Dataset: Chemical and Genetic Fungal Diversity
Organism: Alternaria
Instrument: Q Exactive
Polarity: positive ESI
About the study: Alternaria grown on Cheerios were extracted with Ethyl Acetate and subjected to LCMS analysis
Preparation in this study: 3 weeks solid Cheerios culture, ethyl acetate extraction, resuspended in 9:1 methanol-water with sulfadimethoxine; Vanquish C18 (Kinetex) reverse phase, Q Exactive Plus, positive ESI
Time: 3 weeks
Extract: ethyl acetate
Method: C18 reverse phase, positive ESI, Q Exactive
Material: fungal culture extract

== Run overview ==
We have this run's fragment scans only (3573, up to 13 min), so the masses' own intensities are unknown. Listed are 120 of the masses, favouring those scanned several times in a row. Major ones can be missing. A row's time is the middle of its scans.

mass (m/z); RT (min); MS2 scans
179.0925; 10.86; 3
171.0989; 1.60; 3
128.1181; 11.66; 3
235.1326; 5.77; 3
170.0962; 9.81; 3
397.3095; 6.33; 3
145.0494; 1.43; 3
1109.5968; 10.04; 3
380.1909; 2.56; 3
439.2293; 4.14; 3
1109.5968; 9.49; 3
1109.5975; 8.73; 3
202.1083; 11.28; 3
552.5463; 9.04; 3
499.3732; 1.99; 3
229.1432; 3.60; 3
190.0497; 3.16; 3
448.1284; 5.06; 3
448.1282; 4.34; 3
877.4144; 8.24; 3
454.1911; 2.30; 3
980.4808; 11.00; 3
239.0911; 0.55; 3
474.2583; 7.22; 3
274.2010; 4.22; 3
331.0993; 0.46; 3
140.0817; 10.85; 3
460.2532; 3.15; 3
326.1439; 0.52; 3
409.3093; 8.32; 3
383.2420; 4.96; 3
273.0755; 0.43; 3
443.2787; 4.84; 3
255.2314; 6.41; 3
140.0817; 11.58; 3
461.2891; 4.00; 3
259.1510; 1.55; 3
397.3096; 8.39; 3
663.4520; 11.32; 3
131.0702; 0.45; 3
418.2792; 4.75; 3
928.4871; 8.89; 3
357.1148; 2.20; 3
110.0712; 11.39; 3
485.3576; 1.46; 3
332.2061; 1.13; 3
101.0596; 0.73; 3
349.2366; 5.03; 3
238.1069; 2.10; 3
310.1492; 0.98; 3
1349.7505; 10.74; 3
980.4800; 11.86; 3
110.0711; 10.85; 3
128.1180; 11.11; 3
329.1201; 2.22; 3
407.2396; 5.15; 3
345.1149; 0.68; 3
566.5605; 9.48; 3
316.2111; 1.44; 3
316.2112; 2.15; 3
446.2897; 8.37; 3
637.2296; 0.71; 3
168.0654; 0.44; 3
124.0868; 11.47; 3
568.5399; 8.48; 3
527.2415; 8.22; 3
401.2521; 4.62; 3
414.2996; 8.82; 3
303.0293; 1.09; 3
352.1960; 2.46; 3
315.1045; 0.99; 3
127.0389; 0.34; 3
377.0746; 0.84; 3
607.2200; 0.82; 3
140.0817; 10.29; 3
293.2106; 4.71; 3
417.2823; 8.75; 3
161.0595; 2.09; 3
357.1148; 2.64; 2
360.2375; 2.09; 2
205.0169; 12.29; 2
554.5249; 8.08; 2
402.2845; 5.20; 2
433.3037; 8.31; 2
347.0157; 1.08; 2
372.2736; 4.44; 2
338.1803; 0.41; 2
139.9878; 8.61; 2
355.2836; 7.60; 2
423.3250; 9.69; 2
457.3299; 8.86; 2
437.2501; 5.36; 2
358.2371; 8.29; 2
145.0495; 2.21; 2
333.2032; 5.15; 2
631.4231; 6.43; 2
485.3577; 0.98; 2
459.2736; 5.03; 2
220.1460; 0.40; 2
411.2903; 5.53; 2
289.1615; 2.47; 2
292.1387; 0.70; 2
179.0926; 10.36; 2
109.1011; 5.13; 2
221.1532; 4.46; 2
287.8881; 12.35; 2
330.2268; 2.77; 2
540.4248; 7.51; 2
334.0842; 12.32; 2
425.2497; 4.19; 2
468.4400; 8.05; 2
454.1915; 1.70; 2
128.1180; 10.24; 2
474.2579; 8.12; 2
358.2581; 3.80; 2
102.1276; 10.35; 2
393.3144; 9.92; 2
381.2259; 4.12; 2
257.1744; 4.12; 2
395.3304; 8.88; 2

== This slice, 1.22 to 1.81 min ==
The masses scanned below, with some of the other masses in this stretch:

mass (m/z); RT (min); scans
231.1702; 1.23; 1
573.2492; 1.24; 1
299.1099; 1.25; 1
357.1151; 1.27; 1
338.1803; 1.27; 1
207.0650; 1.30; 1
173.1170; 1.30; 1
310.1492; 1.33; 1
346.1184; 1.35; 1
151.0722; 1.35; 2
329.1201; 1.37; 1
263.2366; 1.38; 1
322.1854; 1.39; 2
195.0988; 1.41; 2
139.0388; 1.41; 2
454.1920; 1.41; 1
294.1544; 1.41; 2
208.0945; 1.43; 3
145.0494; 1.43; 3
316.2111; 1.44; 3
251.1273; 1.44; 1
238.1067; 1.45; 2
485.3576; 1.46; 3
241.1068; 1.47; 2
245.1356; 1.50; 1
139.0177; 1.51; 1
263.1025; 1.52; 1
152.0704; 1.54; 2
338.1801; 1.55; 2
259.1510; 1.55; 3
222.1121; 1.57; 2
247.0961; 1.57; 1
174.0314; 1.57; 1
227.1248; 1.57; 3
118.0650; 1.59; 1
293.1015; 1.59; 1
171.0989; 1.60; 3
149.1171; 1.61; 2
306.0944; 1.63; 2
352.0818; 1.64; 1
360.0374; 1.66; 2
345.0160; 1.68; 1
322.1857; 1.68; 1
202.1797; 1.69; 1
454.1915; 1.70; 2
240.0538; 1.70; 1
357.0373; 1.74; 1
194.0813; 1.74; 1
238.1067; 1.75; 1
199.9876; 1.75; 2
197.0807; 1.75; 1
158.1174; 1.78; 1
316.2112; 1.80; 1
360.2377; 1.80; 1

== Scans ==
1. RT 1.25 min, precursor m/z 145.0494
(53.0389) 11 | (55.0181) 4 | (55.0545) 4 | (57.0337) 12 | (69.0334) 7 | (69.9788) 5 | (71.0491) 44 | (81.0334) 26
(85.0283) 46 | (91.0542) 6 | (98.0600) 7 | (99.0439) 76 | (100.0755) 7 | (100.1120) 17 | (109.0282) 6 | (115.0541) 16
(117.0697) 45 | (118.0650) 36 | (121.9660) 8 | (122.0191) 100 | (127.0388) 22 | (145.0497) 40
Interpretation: Ion formula C6H9O4+; adduct and structure open. Confidence 1.00.
Annotated peaks: 53.0389: C4H5+ (loss of C2H4O4); 55.0181: C3H3O+ (loss of C3H6O3); 55.0545: C4H7+ (loss of C2H2O4); 57.0337: C3H5O+ (loss of C3H4O3); 69.0334: C4H5O+ (loss of C2H4O3); 71.0491: C4H7O+ (loss of C2H2O3); 81.0334: C5H5O+ (loss of CH2O2 + H2O); 85.0283: C4H5O2+ (loss of C2H4O2); 99.0439: C5H7O2+ (loss of CH2O2); 109.0282: C6H5O2+ (loss of 2 H2O); 127.0388: C6H7O3+ (loss of H2O); 145.0497: C6H9O4+ (precursor)

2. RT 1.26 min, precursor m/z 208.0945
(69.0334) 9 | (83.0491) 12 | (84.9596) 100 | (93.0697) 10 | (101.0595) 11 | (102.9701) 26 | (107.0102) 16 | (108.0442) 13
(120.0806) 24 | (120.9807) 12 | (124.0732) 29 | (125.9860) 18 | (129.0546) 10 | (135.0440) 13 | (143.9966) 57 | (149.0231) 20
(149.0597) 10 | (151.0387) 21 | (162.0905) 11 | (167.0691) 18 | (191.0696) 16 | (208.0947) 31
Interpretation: Best ion formula, uncertain: C9H15NNaO3+. Another ion of the same compound would help confirm this.

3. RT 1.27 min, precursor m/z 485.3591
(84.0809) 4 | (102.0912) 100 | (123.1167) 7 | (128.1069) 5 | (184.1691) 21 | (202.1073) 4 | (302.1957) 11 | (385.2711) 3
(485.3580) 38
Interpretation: Likely CC1(C)CC(OC(=O)CCC(=O)OC2CC(C)(C)N(CCO)C(C)(C)C2)CC(C)(C)N1CCO (C26H48N2O6, [M+H]+). Confidence 0.72. Class: Piperidines.
Annotated peaks: 102.0912: C5H12NO+; 123.1167: C9H15+; 128.1069: C7H14NO+; 184.1691: C11H22NO+; 202.1073: C9H16NO4+; 302.1957: C15H28NO5+; 485.3580: C26H49N2O6+ (precursor)
Ranked candidates for C26H48N2O6 [M+H]+: CC1(C)CC(OC(=O)CCC(=O)OC2CC(C)(C)N(CCO)C(C)(C)C2)CC(C)(C)N1CCO: 0.72; CCON1C(C)(C)CC(OC(=O)CCC(=O)OC2CC(C)(C)N(OCC)C(C)(C)C2)CC1(C)C: 0.04; something else: 0.24

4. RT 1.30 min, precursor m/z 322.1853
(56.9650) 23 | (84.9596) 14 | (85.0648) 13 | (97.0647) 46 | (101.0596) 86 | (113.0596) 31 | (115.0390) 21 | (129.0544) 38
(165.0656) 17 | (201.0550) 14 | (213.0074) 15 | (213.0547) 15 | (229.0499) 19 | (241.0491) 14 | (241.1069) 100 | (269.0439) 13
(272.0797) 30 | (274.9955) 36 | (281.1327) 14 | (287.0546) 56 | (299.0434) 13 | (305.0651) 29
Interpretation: Best ion formula, uncertain: C14H28NO7+. Another ion of the same compound would help confirm this. Some main peaks are unassigned, so the spectrum may be mixed.

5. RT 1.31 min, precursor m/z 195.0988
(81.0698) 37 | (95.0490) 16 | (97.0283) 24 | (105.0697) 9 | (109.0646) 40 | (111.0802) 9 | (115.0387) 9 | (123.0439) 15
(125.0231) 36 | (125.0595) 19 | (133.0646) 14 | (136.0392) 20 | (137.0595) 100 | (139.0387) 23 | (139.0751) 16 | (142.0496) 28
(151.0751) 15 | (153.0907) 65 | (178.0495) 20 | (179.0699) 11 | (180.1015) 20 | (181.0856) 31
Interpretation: C9H16NaO3+; most likely C9H16O3 as [M+Na]+. No structure assigned.

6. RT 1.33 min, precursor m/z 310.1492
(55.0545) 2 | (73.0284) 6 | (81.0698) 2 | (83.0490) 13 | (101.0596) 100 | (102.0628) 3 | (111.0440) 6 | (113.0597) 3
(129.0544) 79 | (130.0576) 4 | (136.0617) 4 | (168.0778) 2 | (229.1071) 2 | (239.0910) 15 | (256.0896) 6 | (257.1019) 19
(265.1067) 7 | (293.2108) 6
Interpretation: C12H24NO8+; most likely C12H20O8 as [M+NH4]+. No structure assigned. Confidence 0.81.
Annotated peaks: 73.0284: C3H5O2+; 83.0490: C5H7O+; 101.0596: C5H9O2+; 111.0440: C6H7O2+; 129.0544: C6H9O3+; 239.0910: C12H15O5+; 257.1019: C12H17O6+ (loss of 2 H2O + NH3)

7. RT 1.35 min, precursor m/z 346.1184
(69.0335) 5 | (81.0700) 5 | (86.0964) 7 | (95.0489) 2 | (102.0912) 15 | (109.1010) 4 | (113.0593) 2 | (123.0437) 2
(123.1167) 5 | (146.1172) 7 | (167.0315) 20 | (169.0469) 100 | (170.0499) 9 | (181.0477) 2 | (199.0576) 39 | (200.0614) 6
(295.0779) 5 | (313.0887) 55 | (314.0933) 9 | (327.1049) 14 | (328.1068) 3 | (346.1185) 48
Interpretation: By mass alone: 146.1172 C7H16NO2+, 123.1167 C9H15+, 102.0912 C5H12NO+, 86.0964 C5H12N+, 69.0335 C4H5O+.

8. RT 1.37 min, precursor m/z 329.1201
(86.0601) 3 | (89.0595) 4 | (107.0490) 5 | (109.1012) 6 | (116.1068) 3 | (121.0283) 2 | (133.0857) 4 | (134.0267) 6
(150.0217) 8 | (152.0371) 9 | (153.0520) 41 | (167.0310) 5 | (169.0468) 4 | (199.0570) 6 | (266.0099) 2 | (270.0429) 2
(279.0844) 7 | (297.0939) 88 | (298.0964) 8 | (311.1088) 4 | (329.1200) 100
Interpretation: Best ion formula, uncertain: C13H22NaO8+. Confidence 0.78.
Annotated peaks: 89.0595: C4H9O2+; 107.0490: C7H7O+; 109.1012: C8H13+; 133.0857: C6H13O3+; 153.0520: C6H10NaO3+; 167.0310: C6H8NaO4+; 169.0468: C6H10NaO4+; 199.0570: C7H12NaO5+; 297.0939: C12H18NaO7+ (loss of CH4O); 311.1088: C13H20NaO7+ (loss of H2O); 329.1200: C13H22NaO8+ (precursor)

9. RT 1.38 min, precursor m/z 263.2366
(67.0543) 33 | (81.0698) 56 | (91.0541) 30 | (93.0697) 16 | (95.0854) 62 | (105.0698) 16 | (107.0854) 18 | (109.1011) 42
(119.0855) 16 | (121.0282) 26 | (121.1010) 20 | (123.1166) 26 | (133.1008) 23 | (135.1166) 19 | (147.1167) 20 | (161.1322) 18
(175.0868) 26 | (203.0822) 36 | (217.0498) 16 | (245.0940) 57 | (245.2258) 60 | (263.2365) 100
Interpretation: Neutral losses: H2O to 245.2258. By mass alone: 161.1322 C12H17+, 147.1167 C11H15+, 135.1166 C10H15+, 133.1008 C10H13+, 123.1166 C9H15+, 119.0855 C9H11+, 109.1011 C8H13+, 107.0854 C8H11+, 105.0698 C8H9+, 95.0854 C7H11+, 93.0697 C7H9+, 91.0541 C7H7+, 81.0698 C6H9+, 67.0543 C5H7+. Often a marker: 91.0541 (benzyl or tropylium); isomers are possible.

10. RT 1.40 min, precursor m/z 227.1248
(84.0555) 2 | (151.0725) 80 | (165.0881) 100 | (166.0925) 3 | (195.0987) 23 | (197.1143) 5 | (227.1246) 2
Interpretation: Candidate ion formulas, none certain: C10H20NaO4+, score 0.13. Neutral losses: CH4O to 195.0987.

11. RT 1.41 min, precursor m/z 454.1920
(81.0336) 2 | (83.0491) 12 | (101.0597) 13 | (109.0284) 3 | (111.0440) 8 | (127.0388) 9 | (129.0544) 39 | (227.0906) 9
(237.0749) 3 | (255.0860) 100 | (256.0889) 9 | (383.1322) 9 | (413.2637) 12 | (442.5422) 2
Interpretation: C18H32NO12+; most likely C18H28O12 as [M+NH4]+. No structure assigned. Some main peaks are unassigned, so the spectrum may be mixed.

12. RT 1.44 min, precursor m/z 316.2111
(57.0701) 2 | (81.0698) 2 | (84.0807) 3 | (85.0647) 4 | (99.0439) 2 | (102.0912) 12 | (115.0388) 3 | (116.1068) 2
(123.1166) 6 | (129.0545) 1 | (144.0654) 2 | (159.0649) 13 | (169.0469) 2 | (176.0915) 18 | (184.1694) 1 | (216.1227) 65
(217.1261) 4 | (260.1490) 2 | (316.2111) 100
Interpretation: [M+H]+ of C16H29NO5; best candidate, uncertain: COC(=O)CCC(=O)OCCN1C(C)(C)CC(O)CC1(C)C. Confidence 0.65.
Annotated peaks: 84.0807: C5H10N+; 85.0647: C5H9O+; 102.0912: C5H12NO+; 115.0388: C5H7O3+; 123.1166: C9H15+; 159.0649: C7H11O4+; 176.0915: C7H14NO4+; 216.1227: C10H18NO4+; 316.2111: C16H30NO5+ (precursor)
Ranked candidates for C16H29NO5 [M+H]+: COC(=O)CCC(=O)OCCN1C(C)(C)CC(O)CC1(C)C: 0.65; C=C(CC(=O)OC)OOCCN1C(C)(C)CC(O)CC1(C)C: 0.06; COC(=O)CCC(=O)OCCN1C(C)(C)CCC(O)C1(C)C: 0.03; something else: 0.26

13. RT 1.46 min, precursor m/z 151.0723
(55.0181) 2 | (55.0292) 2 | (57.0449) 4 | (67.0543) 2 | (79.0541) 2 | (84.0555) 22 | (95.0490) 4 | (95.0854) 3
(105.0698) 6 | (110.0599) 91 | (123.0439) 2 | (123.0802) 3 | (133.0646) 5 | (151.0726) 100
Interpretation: By mass alone: 110.0599 C6H8NO+, 84.0555 C3H6N3+.

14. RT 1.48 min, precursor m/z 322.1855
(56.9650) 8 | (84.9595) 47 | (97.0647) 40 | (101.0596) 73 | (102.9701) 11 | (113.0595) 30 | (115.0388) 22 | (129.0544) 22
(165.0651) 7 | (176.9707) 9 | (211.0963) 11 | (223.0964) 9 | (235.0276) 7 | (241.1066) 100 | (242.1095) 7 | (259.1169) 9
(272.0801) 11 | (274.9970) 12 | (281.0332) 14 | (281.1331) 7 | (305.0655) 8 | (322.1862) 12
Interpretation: Best ion formula, uncertain: C14H28NO7+. Another ion of the same compound would help confirm this. Confidence 0.84.
Annotated peaks: 97.0647: C6H9O+; 101.0596: C5H9O2+; 113.0595: C6H9O2+; 115.0388: C5H7O3+; 129.0544: C6H9O3+; 211.0963: C11H15O4+; 223.0964: C12H15O4+; 241.1066: C12H17O5+; 259.1169: C12H19O6+; 322.1862: C14H28NO7+ (precursor)

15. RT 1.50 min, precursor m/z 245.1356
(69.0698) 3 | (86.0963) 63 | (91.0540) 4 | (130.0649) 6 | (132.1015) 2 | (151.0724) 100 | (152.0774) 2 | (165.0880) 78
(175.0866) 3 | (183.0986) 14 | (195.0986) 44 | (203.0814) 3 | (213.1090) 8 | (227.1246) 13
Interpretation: Best ion formula, uncertain: C8H17N6O3+. Confidence 0.56.
Annotated peaks: 86.0963: C5H12N+; 165.0880: C6H9N6+; 183.0986: C6H11N6O+ (loss of C2H6O2); 195.0986: C7H11N6O+; 213.1090: C7H13N6O2+ (loss of CH4O); 227.1246: C8H15N6O2+ (loss of H2O)

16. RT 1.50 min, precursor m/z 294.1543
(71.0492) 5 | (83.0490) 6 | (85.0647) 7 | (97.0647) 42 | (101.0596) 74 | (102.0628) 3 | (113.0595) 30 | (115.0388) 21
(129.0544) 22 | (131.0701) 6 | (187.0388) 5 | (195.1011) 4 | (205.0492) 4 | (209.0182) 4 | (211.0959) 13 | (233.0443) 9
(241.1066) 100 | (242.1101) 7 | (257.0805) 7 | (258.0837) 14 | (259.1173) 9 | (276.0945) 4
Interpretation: C12H24NO7+; most likely C12H20O7 as [M+NH4]+. No structure assigned. Confidence 0.97.
Annotated peaks: 71.0492: C4H7O+; 83.0490: C5H7O+; 85.0647: C5H9O+; 97.0647: C6H9O+; 101.0596: C5H9O2+; 113.0595: C6H9O2+; 115.0388: C5H7O3+; 129.0544: C6H9O3+; 131.0701: C6H11O3+; 211.0959: C11H15O4+; 241.1066: C12H17O5+ (loss of 2 H2O + NH3); 259.1173: C12H19O6+ (loss of H2O + NH3)

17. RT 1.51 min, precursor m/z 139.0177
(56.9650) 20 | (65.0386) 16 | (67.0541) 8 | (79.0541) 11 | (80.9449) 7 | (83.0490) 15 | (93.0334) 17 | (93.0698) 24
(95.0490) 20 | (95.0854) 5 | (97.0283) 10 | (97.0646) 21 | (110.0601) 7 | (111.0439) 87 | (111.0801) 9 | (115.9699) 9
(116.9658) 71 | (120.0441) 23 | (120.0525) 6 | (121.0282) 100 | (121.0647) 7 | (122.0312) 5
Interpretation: By mass alone: 65.0386 C5H5+.

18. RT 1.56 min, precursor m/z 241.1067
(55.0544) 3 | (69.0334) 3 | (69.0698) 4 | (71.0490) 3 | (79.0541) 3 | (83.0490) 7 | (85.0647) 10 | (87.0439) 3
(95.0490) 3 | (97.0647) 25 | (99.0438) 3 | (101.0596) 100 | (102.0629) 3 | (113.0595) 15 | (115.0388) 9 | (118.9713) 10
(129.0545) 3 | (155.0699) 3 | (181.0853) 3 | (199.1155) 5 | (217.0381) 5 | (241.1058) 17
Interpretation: Appears at about the same time as scan 16, and together they fit one molecule, C12H20O7, as [M+NH4]+ there and [M+H-2H2O]+ here. So this ion is probably C12H17O5+.
Annotated peaks: 83.0490: C5H7O+; 85.0647: C5H9O+; 97.0647: C6H9O+; 101.0596: C5H9O2+; 113.0595: C6H9O2+; 115.0388: C5H7O3+; 241.1058: C12H17O5+ (precursor)

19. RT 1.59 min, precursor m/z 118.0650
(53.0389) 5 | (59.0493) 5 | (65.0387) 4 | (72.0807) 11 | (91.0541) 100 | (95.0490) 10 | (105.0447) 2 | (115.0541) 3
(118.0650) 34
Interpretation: Ion formula C8H8N+; adduct and structure open. Confidence 1.00.
Annotated peaks: 53.0389: C4H5+ (loss of C4H3N); 65.0387: C5H5+ (loss of C3H3N); 91.0541: C7H7+ (loss of HCN); 118.0650: C8H8N+ (precursor)

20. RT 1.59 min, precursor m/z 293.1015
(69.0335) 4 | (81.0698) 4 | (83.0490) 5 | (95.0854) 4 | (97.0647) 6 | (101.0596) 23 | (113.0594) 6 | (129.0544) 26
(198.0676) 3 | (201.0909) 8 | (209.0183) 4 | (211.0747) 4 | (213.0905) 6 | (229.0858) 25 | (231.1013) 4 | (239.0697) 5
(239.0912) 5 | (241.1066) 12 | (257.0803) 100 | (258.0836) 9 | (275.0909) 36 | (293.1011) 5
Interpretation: Level 3: C15H16O6 | [M+H]+ | Altenuene or isomer | c12c(O)cc(OC)cc1C1=CC(O)C(O)CC1(C)OC2=O. Class: Organoheterocyclic compounds / Benzopyrans.
Annotated peaks: 69.0335: C4H5O+; 201.0909: C13H13O2+ (loss of C2H4O4); 211.0747: C14H11O2+; 213.0905: C14H13O2+ (loss of CH4O4); 229.0858: C14H13O3+ (loss of CH2O2 + H2O); 231.1013: C14H15O3+ (loss of CH2O3); 239.0697: C15H11O3+ (loss of 3 H2O); 257.0803: C15H13O4+ (loss of 2 H2O); 275.0909: C15H15O5+ (loss of H2O); 293.1011: C15H17O6+ (precursor)

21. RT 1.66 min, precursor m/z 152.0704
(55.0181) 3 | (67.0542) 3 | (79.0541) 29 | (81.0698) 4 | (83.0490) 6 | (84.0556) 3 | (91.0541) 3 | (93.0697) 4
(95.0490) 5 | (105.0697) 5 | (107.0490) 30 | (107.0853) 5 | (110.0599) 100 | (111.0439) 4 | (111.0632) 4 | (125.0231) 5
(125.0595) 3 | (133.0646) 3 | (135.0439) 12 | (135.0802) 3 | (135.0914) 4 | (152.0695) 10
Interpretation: Ion formula C8H10NO2+; adduct and structure open. Confidence 1.00.
Annotated peaks: 79.0541: C6H7+ (loss of C2H3NO2); 83.0490: C5H7O+ (loss of C3H3NO); 93.0697: C7H9+ (loss of CHNO2); 95.0490: C6H7O+ (loss of C2H3NO); 107.0490: C7H7O+ (loss of CH3NO); 110.0599: C6H8NO+ (loss of C2H2O); 135.0439: C8H7O2+ (loss of NH3); 152.0695: C8H10NO2+ (precursor)

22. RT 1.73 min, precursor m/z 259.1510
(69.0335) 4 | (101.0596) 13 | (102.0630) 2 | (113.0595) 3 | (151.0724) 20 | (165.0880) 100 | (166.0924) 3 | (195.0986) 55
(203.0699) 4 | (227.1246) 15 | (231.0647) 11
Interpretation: C9H19N6O3+; most likely C9H18N6O3 as [M+H]+. No structure assigned. Confidence 0.96. Class: Triazines.
Annotated peaks: 69.0335: C4H5O+; 101.0596: C5H9O2+; 165.0880: C6H9N6+; 195.0986: C7H11N6O+; 227.1246: C8H15N6O2+ (loss of CH4O)
Ranked candidates for C9H18N6O3 [M+H]+: COCNc1nc(NCOC)nc(NCOC)n1: 0.45; COCNc1nc(N)nc(N(COC)COC)n1: 0.24; something else: 0.31

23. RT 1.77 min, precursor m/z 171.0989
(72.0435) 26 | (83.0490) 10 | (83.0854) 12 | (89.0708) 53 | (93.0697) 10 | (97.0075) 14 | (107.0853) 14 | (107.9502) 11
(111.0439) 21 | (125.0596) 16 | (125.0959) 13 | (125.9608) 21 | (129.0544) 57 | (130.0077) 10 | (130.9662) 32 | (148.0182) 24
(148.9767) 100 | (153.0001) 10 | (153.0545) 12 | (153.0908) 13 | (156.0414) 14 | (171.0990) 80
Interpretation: By mass alone: 125.0596 C7H9O2+, 111.0439 C6H7O2+.

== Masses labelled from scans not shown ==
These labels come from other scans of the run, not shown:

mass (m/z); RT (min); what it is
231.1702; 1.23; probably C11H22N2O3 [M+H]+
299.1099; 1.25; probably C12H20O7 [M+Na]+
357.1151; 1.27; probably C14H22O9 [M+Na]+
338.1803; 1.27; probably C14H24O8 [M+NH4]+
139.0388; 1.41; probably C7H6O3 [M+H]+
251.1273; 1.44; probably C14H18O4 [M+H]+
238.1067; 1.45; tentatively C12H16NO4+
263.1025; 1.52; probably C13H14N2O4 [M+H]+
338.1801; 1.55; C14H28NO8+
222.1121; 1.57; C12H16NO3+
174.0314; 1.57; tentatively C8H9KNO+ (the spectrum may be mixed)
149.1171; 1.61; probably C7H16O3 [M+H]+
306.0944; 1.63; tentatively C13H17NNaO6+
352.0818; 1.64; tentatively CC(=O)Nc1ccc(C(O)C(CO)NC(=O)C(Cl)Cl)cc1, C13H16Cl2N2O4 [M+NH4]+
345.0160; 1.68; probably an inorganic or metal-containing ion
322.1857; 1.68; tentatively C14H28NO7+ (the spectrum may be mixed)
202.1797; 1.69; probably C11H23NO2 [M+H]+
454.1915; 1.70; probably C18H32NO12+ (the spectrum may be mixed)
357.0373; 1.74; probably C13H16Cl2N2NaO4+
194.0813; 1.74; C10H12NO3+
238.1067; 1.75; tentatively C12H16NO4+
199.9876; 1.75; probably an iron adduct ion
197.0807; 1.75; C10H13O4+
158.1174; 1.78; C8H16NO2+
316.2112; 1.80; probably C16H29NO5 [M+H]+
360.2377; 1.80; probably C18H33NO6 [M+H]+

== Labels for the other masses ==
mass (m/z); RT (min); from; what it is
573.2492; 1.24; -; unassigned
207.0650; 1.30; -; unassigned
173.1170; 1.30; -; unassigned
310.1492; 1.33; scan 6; probably C12H20O8 [M+NH4]+
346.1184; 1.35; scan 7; unassigned
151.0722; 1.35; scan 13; unassigned
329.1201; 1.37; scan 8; tentatively C13H22NaO8+
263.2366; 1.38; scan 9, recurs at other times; unassigned (perhaps background, or a peak's tail)
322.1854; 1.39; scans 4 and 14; tentatively C14H28NO7+ (the spectrum may be mixed)
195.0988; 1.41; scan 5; probably C9H16O3 [M+Na]+
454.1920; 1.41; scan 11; probably C18H28O12 [M+NH4]+ (the spectrum may be mixed)
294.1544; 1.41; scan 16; probably C12H20O7 [M+NH4]+
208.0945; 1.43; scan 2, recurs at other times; tentatively C9H15NNaO3+ (perhaps background, or a peak's tail)
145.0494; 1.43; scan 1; C6H9O4+
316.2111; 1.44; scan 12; tentatively COC(=O)CCC(=O)OCCN1C(C)(C)CC(O)CC1(C)C, C16H29NO5 [M+H]+, usually a lab contaminant
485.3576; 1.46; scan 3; likely CC1(C)CC(OC(=O)CCC(=O)OC2CC(C)(C)N(CCO)C(C)(C)C2)CC(C)(C)N1CCO, C26H48N2O6 [M+H]+, usually a lab contaminant
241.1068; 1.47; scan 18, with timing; probably [M+H-2H2O]+ of the molecule that gives 294.1544 (C12H20O7)
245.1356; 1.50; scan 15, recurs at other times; tentatively C8H17N6O3+ (perhaps background, or a peak's tail)
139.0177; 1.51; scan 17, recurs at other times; unassigned (perhaps background, or a peak's tail)
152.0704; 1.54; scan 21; C8H10NO2+
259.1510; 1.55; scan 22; probably C9H18N6O3 [M+H]+
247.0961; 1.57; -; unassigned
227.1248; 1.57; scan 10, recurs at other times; unassigned (perhaps background, or a peak's tail)
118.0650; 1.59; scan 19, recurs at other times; C8H8N+ (perhaps background, or a peak's tail)
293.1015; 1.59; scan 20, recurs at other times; tentatively Altenuene or an isomer, C15H16O6 [M+H]+ (perhaps background, or a peak's tail)
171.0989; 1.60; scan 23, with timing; probably [M+Na]+ of the molecule that gives 149.1171 (C7H16O3)
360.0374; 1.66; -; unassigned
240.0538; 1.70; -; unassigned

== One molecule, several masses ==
- At 1.41 min, 2 masses probably come from one molecule, C12H20O7: 294.1544 [M+NH4]+ and 241.1068 [M+H-2H2O]+.
- At 1.61 min, 2 masses probably come from one molecule, C7H16O3: 149.1171 [M+H]+ and 171.0989 [M+Na]+.